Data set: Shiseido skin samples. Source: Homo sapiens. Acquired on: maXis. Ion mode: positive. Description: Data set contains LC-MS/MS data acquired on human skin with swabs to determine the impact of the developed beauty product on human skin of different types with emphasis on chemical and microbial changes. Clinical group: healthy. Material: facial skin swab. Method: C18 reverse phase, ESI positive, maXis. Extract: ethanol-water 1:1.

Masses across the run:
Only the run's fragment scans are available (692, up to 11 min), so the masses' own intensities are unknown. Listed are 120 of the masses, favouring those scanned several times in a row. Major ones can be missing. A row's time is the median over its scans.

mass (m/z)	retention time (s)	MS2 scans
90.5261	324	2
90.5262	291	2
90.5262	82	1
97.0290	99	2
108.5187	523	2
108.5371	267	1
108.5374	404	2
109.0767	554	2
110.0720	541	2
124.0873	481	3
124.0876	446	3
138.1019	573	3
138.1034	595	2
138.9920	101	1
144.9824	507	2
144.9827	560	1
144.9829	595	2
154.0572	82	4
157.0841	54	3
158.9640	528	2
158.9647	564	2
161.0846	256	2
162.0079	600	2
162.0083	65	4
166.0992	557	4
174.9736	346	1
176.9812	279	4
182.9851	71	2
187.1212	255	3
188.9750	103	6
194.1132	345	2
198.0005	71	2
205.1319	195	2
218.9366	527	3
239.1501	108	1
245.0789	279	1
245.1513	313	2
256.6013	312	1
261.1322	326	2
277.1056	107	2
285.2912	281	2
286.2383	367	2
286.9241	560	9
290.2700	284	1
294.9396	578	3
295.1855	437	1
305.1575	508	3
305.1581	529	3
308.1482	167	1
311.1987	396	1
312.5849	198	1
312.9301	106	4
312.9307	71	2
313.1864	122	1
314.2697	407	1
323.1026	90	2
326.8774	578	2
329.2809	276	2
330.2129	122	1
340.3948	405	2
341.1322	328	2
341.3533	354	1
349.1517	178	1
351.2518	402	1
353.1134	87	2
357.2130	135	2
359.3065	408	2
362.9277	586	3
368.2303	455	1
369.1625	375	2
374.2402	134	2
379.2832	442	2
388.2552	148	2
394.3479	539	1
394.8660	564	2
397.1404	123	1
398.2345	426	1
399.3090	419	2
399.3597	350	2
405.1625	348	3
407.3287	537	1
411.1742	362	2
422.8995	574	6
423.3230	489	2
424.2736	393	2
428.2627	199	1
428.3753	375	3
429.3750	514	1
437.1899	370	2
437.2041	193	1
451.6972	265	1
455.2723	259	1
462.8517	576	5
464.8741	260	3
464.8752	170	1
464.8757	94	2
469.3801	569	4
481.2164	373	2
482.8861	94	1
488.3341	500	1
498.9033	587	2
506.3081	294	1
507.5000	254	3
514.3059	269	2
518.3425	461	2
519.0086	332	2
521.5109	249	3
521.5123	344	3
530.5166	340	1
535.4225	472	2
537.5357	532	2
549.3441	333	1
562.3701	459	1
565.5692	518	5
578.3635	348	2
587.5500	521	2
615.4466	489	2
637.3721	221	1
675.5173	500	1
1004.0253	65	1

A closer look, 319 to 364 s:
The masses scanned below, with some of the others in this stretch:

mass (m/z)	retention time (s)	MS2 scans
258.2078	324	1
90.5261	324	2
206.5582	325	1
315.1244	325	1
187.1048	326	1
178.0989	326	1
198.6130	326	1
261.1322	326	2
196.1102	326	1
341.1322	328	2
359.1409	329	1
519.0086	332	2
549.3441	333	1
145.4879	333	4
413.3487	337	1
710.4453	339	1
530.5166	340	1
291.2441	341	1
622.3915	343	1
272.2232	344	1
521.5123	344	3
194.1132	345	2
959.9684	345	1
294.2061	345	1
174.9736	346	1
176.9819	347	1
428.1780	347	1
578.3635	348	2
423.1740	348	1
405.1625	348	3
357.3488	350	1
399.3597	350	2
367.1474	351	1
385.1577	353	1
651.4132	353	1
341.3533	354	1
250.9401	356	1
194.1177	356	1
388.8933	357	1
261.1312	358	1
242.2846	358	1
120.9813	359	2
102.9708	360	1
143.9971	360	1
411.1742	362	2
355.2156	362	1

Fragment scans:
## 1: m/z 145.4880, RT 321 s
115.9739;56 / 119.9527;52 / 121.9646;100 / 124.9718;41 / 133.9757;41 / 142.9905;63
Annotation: Reads as inorganic or metal-containing ion. A better scan would help confirm this. (p = 0.71)

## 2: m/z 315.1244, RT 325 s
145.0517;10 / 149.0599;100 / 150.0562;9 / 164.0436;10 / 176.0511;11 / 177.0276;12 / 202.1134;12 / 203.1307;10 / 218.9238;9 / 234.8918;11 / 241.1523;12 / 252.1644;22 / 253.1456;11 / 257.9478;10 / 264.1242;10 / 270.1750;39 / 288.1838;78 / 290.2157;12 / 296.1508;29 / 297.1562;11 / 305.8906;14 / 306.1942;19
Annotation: Best ion formula, uncertain: C18H19O5+. A better scan would help confirm this.

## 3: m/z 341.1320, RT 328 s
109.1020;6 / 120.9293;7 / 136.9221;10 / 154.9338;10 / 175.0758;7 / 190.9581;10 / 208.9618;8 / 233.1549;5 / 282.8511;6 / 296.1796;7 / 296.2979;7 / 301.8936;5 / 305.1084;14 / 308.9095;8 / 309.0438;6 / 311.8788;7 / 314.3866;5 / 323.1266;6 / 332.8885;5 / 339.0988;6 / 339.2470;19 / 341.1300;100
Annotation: Mass differences fit 2 H2O to 305.1084. No formula scored well. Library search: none.

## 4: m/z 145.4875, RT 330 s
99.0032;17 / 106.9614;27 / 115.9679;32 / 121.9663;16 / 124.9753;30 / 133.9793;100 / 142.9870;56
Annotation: Reads as inorganic or metal-containing ion. (p = 0.80)

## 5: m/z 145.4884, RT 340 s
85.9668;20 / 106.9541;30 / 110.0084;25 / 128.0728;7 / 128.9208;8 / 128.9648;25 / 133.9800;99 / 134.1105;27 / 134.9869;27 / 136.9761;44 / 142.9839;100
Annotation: Reads as inorganic or metal-containing ion. A better scan would help confirm this. (p = 0.55)

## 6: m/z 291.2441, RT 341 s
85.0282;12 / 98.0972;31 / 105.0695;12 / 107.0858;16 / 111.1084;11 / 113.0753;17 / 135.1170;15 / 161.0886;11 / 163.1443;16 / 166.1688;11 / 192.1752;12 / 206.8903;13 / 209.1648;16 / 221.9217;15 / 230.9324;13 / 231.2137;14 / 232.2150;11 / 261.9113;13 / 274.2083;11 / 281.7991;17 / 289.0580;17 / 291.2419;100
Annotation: No formula scored well. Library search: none.

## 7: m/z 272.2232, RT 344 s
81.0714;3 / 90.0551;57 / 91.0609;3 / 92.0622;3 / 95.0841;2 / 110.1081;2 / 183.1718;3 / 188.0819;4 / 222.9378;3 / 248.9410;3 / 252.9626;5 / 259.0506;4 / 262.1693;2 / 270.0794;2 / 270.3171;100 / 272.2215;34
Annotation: The ion is C15H30NO3+.

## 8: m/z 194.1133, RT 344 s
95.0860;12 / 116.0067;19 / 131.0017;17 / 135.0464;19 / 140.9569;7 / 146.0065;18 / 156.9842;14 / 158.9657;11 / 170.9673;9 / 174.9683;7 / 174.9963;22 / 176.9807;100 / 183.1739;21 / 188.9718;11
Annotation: Reads as inorganic or metal-containing ion. A better scan would help confirm this. (p = 0.78)

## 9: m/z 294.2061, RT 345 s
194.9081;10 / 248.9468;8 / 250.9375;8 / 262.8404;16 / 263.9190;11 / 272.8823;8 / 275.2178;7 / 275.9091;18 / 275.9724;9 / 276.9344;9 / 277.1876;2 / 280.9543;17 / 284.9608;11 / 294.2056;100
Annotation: The ion is C15H29NNaO3+. This ion alone may not settle the call.

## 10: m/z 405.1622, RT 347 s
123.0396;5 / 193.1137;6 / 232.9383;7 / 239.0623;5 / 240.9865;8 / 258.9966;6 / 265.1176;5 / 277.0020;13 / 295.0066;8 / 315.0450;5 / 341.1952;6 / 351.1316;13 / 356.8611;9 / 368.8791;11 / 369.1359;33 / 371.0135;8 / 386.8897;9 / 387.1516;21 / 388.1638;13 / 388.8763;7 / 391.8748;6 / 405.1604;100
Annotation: Mass differences fit H2O to 387.1516, 3 H2O to 351.1316. No formula scored well. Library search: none.

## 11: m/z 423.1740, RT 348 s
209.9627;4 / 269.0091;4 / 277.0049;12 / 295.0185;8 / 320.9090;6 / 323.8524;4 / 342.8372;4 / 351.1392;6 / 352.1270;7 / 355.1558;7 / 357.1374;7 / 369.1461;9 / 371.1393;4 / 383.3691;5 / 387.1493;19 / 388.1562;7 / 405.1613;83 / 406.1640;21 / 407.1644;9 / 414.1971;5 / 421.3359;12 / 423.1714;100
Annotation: Mass differences fit H2O to 405.1613, 2 H2O to 387.1493. No formula scored well. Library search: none.

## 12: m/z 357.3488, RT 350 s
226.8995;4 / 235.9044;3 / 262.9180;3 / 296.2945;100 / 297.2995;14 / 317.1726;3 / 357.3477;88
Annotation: Likely formula C21H44N2O2 ([M+H]+, ion C21H45N2O2+). A better scan would help confirm this. (p = 0.86).
Fragment ions:
296.2945: C19H38NO+ (loss of C2H7NO)
357.3477: C21H45N2O2+ (precursor)
Ranked candidates for C21H44N2O2 [M+H]+:
3-(hexadecanoylamino)-N,N-dimethylpropan-1-amine oxide, CCCCCCCCCCCCCCCC(=O)NCCC[N+](C)(C)[O-] (0.39)
none of these (0.61)

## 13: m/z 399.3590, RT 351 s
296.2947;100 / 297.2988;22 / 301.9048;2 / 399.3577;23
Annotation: [M+H]+ of C23H46N2O3; probably pendecamaine, CCCCCCCCCCCCCCCC(=O)NCCC[N+](C)(C)CC(=O)[O-] or a near isomer. A better scan would help confirm this. (p = 0.76).
Fragment ions:
296.2947: C19H38NO+ (loss of C4H9NO2)
399.3577: C23H47N2O3+ (precursor)

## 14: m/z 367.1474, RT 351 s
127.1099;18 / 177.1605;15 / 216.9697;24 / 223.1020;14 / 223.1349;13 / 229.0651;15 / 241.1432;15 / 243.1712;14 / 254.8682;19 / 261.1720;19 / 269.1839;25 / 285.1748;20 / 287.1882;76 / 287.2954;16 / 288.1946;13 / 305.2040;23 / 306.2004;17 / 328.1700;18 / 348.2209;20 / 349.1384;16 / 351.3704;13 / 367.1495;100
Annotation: Mass differences fit H2O to 349.1384, SO3 to 287.1882. No formula scored well. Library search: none.

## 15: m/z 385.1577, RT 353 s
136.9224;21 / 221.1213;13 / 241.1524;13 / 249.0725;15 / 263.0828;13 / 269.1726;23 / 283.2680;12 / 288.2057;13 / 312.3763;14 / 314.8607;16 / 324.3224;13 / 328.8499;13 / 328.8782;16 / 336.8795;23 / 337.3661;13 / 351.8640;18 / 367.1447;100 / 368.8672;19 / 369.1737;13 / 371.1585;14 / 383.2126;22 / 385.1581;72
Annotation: Mass differences fit H2O to 367.1447. Ranked ion formulas (unconfirmed): C21H25N2O3S+ 0.13. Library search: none.

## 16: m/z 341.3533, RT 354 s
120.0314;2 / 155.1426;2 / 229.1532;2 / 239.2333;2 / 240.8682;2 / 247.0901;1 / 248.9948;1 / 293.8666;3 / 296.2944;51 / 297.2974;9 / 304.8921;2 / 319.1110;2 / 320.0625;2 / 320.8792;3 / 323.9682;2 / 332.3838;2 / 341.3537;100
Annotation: Best ion formula, uncertain: C21H45N2O+. A better scan would help confirm this. (p = 0.84).
Fragment ions:
296.2944: C19H38NO+ (loss of C2H7N)
341.3537: C21H45N2O+ (precursor)
Ranked candidates for C21H44N2O [M+H]+:
N-[3-(dimethylamino)propyl]hexadecanamide, CCCCCCCCCCCCCCCC(=O)NCCCN(C)C (0.29)
N-[2-(dimethylamino)ethyl]heptadecanamide, CCCCCCCCCCCCCCCCC(=O)NCCN(C)C (0.10)
N-[2-(dimethylamino)ethyl]-N-methylhexadecanamide, CCCCCCCCCCCCCCCC(=O)N(C)CCN(C)C (0.04)
none of these (0.57)

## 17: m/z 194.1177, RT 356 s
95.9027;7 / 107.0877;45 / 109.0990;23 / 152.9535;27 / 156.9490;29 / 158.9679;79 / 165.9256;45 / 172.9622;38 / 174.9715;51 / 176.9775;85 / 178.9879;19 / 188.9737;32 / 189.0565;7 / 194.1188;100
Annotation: Best ion formula, uncertain: C11H16NO2+. A better scan would help confirm this. Some main peaks are unassigned, so the spectrum may be mixed.

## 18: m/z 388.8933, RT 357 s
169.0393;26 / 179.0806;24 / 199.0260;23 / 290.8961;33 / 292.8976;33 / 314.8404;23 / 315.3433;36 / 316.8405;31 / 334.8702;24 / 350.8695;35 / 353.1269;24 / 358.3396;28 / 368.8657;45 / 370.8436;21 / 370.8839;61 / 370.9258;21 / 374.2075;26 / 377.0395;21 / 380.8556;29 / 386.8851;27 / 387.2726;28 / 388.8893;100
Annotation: Mass differences fit H2O to 370.8839. No formula scored well. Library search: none.

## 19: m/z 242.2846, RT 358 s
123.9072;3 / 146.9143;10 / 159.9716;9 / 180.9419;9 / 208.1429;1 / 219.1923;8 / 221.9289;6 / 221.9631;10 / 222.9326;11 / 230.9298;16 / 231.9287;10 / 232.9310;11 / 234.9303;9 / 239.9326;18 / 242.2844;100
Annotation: Best ion formula, uncertain: C16H36N+.

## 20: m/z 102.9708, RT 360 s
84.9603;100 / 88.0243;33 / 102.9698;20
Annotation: Reads as inorganic or metal-containing ion. A better scan would help confirm this. (p = 0.78)

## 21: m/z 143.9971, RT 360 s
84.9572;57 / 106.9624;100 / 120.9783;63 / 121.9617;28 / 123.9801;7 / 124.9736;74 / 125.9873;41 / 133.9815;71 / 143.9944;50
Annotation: Reads as inorganic or metal-containing ion. (p = 0.80)

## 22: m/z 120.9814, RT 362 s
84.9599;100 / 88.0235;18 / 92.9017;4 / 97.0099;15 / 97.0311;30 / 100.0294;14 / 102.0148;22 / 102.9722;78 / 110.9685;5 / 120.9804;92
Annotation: Reads as inorganic or metal-containing ion. A better scan would help confirm this. (p = 0.72)

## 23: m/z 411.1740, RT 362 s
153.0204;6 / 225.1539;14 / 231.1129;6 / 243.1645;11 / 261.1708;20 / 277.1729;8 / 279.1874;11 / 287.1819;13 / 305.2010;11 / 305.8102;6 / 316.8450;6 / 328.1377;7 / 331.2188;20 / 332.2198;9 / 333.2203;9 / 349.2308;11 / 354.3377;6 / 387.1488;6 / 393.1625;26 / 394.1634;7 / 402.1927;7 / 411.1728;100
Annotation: Mass differences fit H2O to 393.1625, SO3 to 331.2188, C6H12O6 to 231.1129. Ranked ion formulas (unconfirmed): C23H27N2O3S+ 0.25. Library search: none.

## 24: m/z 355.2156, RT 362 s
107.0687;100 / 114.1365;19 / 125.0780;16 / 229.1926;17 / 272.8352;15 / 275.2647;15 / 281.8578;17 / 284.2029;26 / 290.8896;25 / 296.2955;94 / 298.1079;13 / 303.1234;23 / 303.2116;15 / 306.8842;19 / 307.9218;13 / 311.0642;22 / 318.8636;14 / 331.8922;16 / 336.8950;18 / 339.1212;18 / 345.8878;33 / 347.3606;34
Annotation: Best ion formula, uncertain: C16H35O6S+. A better scan would help confirm this. Some main peaks are unassigned, so the spectrum may be mixed.

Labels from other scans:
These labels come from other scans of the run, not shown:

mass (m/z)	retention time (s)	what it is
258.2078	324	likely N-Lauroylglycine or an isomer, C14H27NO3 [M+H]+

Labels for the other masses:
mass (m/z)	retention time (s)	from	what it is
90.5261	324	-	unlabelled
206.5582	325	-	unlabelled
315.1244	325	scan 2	tentatively C18H19O5+
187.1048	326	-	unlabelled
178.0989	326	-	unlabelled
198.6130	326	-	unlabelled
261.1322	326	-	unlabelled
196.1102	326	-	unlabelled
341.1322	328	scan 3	unlabelled
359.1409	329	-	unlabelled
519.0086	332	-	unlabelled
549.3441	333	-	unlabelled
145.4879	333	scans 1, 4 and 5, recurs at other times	probably an inorganic or metal-containing ion (perhaps background, or a peak's tail)
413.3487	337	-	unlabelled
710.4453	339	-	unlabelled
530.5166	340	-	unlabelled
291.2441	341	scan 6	unlabelled
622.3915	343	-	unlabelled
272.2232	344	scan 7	probably C15H30NO3+
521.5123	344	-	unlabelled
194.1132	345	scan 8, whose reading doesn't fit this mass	unlabelled
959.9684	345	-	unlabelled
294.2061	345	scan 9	probably C15H29NNaO3+
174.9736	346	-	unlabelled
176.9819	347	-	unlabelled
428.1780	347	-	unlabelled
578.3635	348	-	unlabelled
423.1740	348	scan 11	unlabelled
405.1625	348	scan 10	unlabelled
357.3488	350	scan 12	probably C21H44N2O2 [M+H]+
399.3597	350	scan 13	likely pendecamaine or an isomer, C23H46N2O3 [M+H]+, usually a lab contaminant
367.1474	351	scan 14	unlabelled
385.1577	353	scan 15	unlabelled
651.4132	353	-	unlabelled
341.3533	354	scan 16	tentatively C21H45N2O+
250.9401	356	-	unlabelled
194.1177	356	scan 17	tentatively C11H16NO2+ (the spectrum may be mixed)
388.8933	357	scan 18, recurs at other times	unlabelled (perhaps background, or a peak's tail)
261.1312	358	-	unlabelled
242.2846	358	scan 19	tentatively C16H36N+
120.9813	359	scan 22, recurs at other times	probably an inorganic or metal-containing ion (perhaps background, or a peak's tail)
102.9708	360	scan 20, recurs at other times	probably an inorganic or metal-containing ion (perhaps background, or a peak's tail)
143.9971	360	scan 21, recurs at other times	probably an inorganic or metal-containing ion (perhaps background, or a peak's tail)
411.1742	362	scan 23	unlabelled
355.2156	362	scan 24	tentatively C16H35O6S+ (the spectrum may be mixed)